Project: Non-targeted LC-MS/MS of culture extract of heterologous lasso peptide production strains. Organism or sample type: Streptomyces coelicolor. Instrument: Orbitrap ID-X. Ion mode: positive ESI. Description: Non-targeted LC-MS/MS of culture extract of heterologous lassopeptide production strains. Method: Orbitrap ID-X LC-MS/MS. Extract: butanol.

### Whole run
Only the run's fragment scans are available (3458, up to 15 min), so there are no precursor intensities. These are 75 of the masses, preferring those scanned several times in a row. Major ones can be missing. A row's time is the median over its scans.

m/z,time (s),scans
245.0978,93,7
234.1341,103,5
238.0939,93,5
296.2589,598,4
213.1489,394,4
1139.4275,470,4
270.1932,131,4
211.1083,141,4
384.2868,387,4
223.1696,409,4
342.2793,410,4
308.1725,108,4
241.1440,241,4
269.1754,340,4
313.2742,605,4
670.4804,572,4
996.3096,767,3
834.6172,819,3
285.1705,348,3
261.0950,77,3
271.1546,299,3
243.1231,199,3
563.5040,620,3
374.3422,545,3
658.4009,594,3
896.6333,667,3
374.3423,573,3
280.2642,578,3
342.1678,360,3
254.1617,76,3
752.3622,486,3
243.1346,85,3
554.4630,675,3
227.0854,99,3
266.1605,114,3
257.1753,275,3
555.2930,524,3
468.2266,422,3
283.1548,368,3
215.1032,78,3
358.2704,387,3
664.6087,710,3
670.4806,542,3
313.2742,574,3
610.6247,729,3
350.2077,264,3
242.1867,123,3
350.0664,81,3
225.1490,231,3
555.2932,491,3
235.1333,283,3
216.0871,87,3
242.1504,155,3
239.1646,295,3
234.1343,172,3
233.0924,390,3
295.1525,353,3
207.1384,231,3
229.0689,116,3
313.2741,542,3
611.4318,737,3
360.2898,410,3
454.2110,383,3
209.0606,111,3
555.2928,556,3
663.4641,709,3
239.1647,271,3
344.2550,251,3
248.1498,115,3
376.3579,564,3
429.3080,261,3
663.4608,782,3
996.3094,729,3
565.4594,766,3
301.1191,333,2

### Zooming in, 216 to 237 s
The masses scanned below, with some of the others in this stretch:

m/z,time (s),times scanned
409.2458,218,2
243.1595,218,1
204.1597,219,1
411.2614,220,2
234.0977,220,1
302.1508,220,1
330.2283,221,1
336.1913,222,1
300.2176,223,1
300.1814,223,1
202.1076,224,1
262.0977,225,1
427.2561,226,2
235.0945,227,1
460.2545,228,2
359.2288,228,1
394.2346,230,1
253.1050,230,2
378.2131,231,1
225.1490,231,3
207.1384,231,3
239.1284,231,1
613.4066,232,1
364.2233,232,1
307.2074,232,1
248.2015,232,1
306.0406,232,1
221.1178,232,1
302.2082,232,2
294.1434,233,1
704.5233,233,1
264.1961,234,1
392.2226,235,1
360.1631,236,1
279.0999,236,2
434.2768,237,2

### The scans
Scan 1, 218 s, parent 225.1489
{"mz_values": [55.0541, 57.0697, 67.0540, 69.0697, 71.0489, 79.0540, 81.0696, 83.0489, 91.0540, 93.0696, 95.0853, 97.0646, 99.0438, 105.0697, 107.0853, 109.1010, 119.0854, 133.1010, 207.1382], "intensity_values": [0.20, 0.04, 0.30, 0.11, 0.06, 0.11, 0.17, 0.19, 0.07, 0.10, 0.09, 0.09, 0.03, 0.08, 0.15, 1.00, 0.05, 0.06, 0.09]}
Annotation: Composition C13H21O3+; not identified further. Estimated probability 1.00.
Annotated peaks: 55.0541 C4H7+; 57.0697 C4H9+; 67.0540 C5H7+; 69.0697 C5H9+; 71.0489 C4H7O+; 79.0540 C6H7+; 81.0696 C6H9+; 83.0489 C5H7O+; 91.0540 C7H7+; 93.0696 C7H9+; 95.0853 C7H11+; 97.0646 C6H9O+; 105.0697 C8H9+; 107.0853 C8H11+; 109.1010 C8H13+; 119.0854 C9H11+; 133.1010 C10H13+ (loss of C3H8O3); 207.1382 C13H19O2+ (loss of H2O)

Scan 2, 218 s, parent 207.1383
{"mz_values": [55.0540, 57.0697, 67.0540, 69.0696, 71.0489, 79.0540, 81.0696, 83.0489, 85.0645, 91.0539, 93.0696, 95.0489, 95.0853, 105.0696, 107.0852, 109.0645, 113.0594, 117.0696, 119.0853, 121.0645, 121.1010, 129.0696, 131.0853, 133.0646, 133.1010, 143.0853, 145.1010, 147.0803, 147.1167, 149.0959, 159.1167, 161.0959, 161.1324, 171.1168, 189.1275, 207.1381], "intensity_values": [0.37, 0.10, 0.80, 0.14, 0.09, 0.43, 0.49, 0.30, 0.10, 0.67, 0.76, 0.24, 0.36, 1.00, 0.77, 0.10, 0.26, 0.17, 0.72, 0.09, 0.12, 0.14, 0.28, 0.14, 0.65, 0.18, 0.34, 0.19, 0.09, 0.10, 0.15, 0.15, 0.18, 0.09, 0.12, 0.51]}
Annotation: Composition C13H19O2+; not identified further. Estimated probability 1.00.
Annotated peaks: 55.0540 C4H7+; 57.0697 C4H9+; 67.0540 C5H7+; 69.0696 C5H9+; 71.0489 C4H7O+; 79.0540 C6H7+; 81.0696 C6H9+; 83.0489 C5H7O+; 85.0645 C5H9O+; 91.0539 C7H7+; 93.0696 C7H9+; 95.0489 C6H7O+; 95.0853 C7H11+; 105.0696 C8H9+; 107.0852 C8H11+; 109.0645 C7H9O+ (loss of C6H10O); 113.0594 C6H9O2+ (loss of C7H10); 117.0696 C9H9+ (loss of C4H10O2); 119.0853 C9H11+ (loss of C4H8O2); 121.0645 C8H9O+ (loss of C5H10O); 121.1010 C9H13+ (loss of C4H6O2); 129.0696 C10H9+; 131.0853 C10H11+ (loss of C3H8O2); 133.0646 C9H9O+ (loss of C4H10O); 133.1010 C10H13+ (loss of C3H6O2); 143.0853 C11H11+; 145.1010 C11H13+ (loss of C2H6O2); 147.0803 C10H11O+ (loss of C3H8O); 147.1167 C11H15+ (loss of C2H4O2); 149.0959 C10H13O+ (loss of C3H6O); 159.1167 C12H15+ (loss of CH4O2); 161.0959 C11H13O+ (loss of C2H6O); 161.1324 C12H17+ (loss of CH2O2); 171.1168 C13H15+ (loss of 2 H2O); 189.1275 C13H17O+ (loss of H2O); 207.1381 C13H19O2+ precursor

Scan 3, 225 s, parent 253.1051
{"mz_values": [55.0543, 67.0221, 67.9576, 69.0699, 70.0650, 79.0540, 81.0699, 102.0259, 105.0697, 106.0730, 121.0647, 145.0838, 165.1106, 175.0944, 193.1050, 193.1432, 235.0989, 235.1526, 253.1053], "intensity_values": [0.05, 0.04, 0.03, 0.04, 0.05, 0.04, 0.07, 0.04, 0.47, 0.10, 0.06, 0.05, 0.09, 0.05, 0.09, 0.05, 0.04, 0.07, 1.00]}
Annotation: Small ions: 121.0647 C8H9O+, 105.0697 C8H9+, 81.0699 C6H9+, 79.0540 C6H7+, 70.0650 C4H8N+, 69.0699 C5H9+, 55.0543 C4H7+. No formula scored well. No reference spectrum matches.

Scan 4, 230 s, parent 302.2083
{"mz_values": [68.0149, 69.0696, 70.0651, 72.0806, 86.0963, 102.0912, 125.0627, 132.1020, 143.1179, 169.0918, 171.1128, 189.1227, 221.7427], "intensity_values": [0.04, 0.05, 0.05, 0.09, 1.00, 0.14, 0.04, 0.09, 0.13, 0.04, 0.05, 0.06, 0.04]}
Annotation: Likely formula C14H27N3O4 ([M+H]+, ion C14H28N3O4+). Estimated probability 0.94.
Annotated peaks: 69.0696 C5H9+; 70.0651 C4H8N+; 72.0806 C4H10N+; 86.0963 C5H12N+; 102.0912 C5H12NO+; 132.1020 C6H14NO2+; 143.1179 C7H15N2O+; 171.1128 C8H15N2O2+; 189.1227 C8H17N2O3+
Candidates for C14H27N3O4 [M+H]+, with the chance of each: 17% Gly-Ile-Ile, CCC(C)C(NC(=O)C(NC(=O)CN)C(C)CC)C(=O)O; 5% Gly-Leu-Ile, CCC(C)C(NC(=O)C(CC(C)C)NC(=O)CN)C(=O)O; 4% Gly-Ile-Leu, CCC(C)C(NC(=O)CN)C(=O)NC(CC(C)C)C(=O)O; 74% none of these

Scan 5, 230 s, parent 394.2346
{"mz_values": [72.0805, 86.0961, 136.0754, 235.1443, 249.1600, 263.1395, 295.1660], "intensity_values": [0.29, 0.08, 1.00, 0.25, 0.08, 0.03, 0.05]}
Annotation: Tentatively Tyr-Val-Leu, CC(C)CC(NC(=O)C(NC(=O)C(N)Cc1ccc(O)cc1)C(C)C)C(=O)O or a related isomer (C20H31N3O5, [M+H]+). Estimated probability 0.52.
Annotated peaks: 72.0805 C4H10N+; 86.0961 C5H12N+; 136.0754 C8H10NO+; 235.1443 C13H19N2O2+; 249.1600 C14H21N2O2+; 295.1660 C15H23N2O4+ (loss of C5H9NO)
Candidates for C20H31N3O5 [M+H]+, with the chance of each: 25% Tyr-Val-Leu, CC(C)CC(NC(=O)C(NC(=O)C(N)Cc1ccc(O)cc1)C(C)C)C(=O)O; 7% Tyr-Val-Ile, CCC(C)C(NC(=O)C(NC(=O)C(N)Cc1ccc(O)cc1)C(C)C)C(=O)O; 68% none of these

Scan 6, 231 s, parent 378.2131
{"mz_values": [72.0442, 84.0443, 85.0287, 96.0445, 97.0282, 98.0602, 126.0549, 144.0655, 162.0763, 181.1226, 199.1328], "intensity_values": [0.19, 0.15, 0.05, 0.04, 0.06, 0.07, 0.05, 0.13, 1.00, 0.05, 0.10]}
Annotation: Ion formula probably C17H32NO8+. Estimated probability 0.73.
Annotated peaks: 72.0442 C3H6NO+; 84.0443 C4H6NO+; 85.0287 C4H5O2+; 96.0445 C5H6NO+; 97.0282 C5H5O2+; 98.0602 C5H8NO+; 126.0549 C6H8NO2+; 144.0655 C6H10NO3+; 162.0763 C6H12NO4+; 181.1226 C11H17O2+; 199.1328 C11H19O3+

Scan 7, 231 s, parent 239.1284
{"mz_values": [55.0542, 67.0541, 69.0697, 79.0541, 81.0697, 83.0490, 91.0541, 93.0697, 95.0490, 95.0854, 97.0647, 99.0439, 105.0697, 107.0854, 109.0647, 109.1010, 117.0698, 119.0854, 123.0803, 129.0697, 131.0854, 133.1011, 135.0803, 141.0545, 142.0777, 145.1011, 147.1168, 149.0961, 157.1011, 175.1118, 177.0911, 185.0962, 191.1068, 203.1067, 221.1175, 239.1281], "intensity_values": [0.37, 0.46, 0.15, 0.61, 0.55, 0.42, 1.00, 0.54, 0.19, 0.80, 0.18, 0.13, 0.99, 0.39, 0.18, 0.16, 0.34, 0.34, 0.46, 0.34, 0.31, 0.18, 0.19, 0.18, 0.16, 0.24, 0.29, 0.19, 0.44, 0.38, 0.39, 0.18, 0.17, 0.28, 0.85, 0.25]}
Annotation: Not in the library, but it fragments like Burrodin (C=C1C(=O)OC2CC(C)C3C(O)CC(=O)C3(C)CC12) offset by -26.0157 = -C2H2. That gives C13H18O4 ([M+H]+). Treat the relationship as a lead only.
Annotated peaks: 55.0542 C4H7+; 67.0541 C5H7+; 69.0697 C5H9+; 79.0541 C6H7+; 81.0697 C6H9+; 83.0490 C5H7O+; 91.0541 C7H7+; 93.0697 C7H9+; 95.0490 C6H7O+; 95.0854 C7H11+; 97.0647 C6H9O+; 105.0697 C8H9+; 107.0854 C8H11+; 109.0647 C7H9O+; 109.1010 C8H13+; 117.0698 C9H9+; 119.0854 C9H11+; 123.0803 C8H11O+; 129.0697 C10H9+; 131.0854 C10H11+; 133.1011 C10H13+; 135.0803 C9H11O+; 142.0777 C11H10+•; 145.1011 C11H13+ (loss of C2H6O4); 147.1168 C11H15+ (loss of C2H4O4); 149.0961 C10H13O+ (loss of C3H6O3); 157.1011 C12H13+; 175.1118 C12H15O+ (loss of CH2O2 + H2O); 177.0911 C11H13O2+ (loss of C2H6O2); 185.0962 C13H13O+ (loss of 3 H2O); 203.1067 C13H15O2+ (loss of 2 H2O); 221.1175 C13H17O3+ (loss of H2O); 239.1281 C13H19O4+ precursor

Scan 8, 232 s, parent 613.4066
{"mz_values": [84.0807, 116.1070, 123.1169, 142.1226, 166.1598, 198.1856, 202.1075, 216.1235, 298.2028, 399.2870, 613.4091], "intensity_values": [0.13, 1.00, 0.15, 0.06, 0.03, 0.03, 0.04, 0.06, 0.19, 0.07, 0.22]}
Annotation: Likely formula C32H56N2O9 ([M+H]+, ion C32H57N2O9+). Estimated probability 0.78.
Annotated peaks: 84.0807 C5H10N+; 116.1070 C6H14NO+; 123.1169 C9H15+; 142.1226 C8H16NO+; 216.1235 C10H18NO4+; 298.2028 C19H26N2O+•; 613.4091 C32H57N2O9+ precursor

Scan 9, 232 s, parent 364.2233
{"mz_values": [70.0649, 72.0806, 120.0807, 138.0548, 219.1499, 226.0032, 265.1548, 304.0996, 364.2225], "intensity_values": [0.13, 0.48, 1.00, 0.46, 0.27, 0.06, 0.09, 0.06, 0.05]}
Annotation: Tentatively Val-Phe-Val, CC(C)C(N)C(=O)NC(Cc1ccccc1)C(=O)NC(C(=O)O)C(C)C or a related isomer (C19H29N3O4, [M+H]+). Estimated probability 0.51.
Annotated peaks: 70.0649 C4H8N+; 72.0806 C4H10N+; 120.0807 C8H10N+; 138.0548 C7H8NO2+; 219.1499 C13H19N2O+; 265.1548 C14H21N2O3+ (loss of C5H9NO); 364.2225 C19H30N3O4+ precursor

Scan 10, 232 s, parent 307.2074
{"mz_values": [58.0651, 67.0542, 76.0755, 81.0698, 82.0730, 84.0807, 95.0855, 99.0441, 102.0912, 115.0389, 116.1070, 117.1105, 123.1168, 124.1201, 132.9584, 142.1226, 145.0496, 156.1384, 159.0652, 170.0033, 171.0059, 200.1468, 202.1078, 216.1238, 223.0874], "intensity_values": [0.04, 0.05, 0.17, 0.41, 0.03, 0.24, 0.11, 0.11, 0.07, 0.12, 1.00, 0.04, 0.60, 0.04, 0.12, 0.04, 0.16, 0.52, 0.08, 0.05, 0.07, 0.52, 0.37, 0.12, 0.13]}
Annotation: Small ions: 123.1168 C9H15+, 102.0912 C5H12NO+, 99.0441 C5H7O2+, 95.0855 C7H11+, 84.0807 C5H10N+, 81.0698 C6H9+, 76.0755 C3H10NO+, 67.0542 C5H7+. No formula scored well. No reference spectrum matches.

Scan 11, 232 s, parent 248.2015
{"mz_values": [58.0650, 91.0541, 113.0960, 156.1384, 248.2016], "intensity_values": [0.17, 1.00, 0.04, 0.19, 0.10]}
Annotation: Likely formula C16H26NO ([M]+, ion C16H26NO+). Estimated probability 0.86. Likely class: Benzene and substituted derivatives.
Annotated peaks: 58.0650 C3H8N+; 91.0541 C7H7+; 113.0960 C7H13O+; 156.1384 C9H18NO+ (loss of C7H8); 248.2016 C16H26NO+ precursor
Candidates for C16H26NO [M]+, with the chance of each: 23% CC(=O)CCCCC[N+](C)(C)Cc1ccccc1 (in silico); 77% none of these

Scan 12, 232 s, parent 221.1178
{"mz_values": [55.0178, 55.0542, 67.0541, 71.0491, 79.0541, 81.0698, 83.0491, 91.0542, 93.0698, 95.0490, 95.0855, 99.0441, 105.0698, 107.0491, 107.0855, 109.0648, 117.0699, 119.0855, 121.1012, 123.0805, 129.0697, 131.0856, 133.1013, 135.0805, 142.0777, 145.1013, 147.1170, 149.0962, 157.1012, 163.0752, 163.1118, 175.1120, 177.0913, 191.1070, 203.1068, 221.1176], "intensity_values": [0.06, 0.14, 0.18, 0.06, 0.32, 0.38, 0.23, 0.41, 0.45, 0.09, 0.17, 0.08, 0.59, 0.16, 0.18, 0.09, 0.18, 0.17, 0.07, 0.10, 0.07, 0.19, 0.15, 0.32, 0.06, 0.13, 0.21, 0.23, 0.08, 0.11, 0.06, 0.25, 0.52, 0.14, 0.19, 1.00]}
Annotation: Appears at about the same time as scan 7, and together they fit one molecule, C13H18O4, as [M+H]+ there and [M+H-H2O]+ here. So this ion is probably C13H17O3+.
Annotated peaks: 55.0178 C3H3O+; 55.0542 C4H7+; 67.0541 C5H7+; 71.0491 C4H7O+; 79.0541 C6H7+; 81.0698 C6H9+; 83.0491 C5H7O+; 91.0542 C7H7+; 93.0698 C7H9+; 95.0490 C6H7O+; 95.0855 C7H11+; 99.0441 C5H7O2+; 105.0698 C8H9+; 107.0491 C7H7O+; 107.0855 C8H11+; 109.0648 C7H9O+; 117.0699 C9H9+; 119.0855 C9H11+; 121.1012 C9H13+; 123.0805 C8H11O+ (loss of C5H6O2); 129.0697 C10H9+ (loss of C3H8O3); 131.0856 C10H11+ (loss of C3H6O3); 133.1013 C10H13+ (loss of C3H4O3); 135.0805 C9H11O+ (loss of C4H6O2); 142.0777 C11H10+•; 145.1013 C11H13+ (loss of C2H4O3); 147.1170 C11H15+ (loss of C2H2O3); 149.0962 C10H13O+ (loss of C3H4O2); 157.1012 C12H13+ (loss of CH2O2 + H2O); 163.0752 C10H11O2+ (loss of C3H6O); 163.1118 C11H15O+ (loss of C2H2O2); 175.1120 C12H15O+ (loss of CH2O2); 177.0913 C11H13O2+ (loss of C2H4O); 191.1070 C12H15O2+ (loss of CH2O); 203.1068 C13H15O2+ (loss of H2O); 221.1176 C13H17O3+ precursor

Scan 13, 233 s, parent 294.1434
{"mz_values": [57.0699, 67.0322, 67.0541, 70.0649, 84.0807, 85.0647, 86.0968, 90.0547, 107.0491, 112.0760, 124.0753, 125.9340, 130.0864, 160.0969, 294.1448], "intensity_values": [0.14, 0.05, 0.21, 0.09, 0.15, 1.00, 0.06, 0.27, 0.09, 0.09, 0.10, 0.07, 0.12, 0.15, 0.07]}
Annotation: Small ions: 160.0969 C7H14NO3+, 130.0864 C6H12NO2+, 112.0760 C6H10NO+, 107.0491 C7H7O+, 90.0547 C3H8NO2+, 86.0968 C5H12N+, 85.0647 C5H9O+, 84.0807 C5H10N+, 70.0649 C4H8N+, 67.0541 C5H7+, 57.0699 C4H9+. No formula scored well. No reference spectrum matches.

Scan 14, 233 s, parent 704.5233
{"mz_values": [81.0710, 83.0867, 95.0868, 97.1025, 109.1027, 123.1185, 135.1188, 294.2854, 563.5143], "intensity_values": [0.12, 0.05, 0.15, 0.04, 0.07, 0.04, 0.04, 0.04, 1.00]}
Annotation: Composition C38H75NO8P+; not identified further. Estimated probability 0.91. Likely class: Glycerophospholipids.
Annotated peaks: 563.5143 C33H72O4P+

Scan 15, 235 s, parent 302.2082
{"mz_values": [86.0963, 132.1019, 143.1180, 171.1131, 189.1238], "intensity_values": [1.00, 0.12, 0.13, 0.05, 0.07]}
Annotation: Likely formula C14H27N3O4 ([M+H]+, ion C14H28N3O4+). Estimated probability 0.96.
Annotated peaks: 86.0963 C5H12N+; 132.1019 C6H14NO2+; 143.1180 C7H15N2O+; 171.1131 C8H15N2O2+; 189.1238 C8H17N2O3+
Candidates for C14H27N3O4 [M+H]+, with the chance of each: 17% Gly-Ile-Ile, CCC(C)C(NC(=O)C(NC(=O)CN)C(C)CC)C(=O)O; 5% Gly-Leu-Ile, CCC(C)C(NC(=O)C(CC(C)C)NC(=O)CN)C(=O)O; 4% Gly-Ile-Leu, CCC(C)C(NC(=O)CN)C(=O)NC(CC(C)C)C(=O)O; 74% none of these

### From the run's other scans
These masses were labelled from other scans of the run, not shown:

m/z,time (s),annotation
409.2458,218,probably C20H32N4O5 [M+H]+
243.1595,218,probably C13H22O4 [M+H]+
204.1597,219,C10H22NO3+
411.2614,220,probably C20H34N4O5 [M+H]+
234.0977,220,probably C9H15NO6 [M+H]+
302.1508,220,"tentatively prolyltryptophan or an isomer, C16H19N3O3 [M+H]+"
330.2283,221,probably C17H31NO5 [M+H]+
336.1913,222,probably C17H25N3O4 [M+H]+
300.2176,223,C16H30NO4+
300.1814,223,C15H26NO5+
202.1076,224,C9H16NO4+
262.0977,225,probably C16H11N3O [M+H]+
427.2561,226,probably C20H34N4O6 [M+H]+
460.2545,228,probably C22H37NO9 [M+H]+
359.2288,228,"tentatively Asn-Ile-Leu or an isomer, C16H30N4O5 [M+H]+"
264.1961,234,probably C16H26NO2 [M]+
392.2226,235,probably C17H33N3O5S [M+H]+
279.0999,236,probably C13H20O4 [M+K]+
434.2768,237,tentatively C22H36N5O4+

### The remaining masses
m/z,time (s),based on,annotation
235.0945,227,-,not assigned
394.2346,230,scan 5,"tentatively Tyr-Val-Leu or an isomer, C20H31N3O5 [M+H]+"
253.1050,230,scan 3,not assigned
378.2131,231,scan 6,tentatively C17H32NO8+
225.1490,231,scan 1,C13H21O3+
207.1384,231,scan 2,C13H19O2+
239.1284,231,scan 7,probably C13H18O4 [M+H]+
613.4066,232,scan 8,probably C32H56N2O9 [M+H]+
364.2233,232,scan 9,"tentatively Val-Phe-Val or an isomer, C19H29N3O4 [M+H]+"
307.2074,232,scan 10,not assigned
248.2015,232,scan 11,probably C16H26NO [M]+
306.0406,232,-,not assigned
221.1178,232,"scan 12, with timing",probably [M+H-H2O]+ of the molecule that gives 239.1284 (C13H18O4)
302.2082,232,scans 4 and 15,probably C14H27N3O4 [M+H]+
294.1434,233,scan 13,not assigned
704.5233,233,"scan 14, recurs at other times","C38H75NO8P+ (perhaps background, or a peak's tail)"
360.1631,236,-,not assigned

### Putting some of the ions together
- At 231 s, 2 masses probably come from one molecule, C13H18O4: 239.1284 [M+H]+ and 221.1178 [M+H-H2O]+.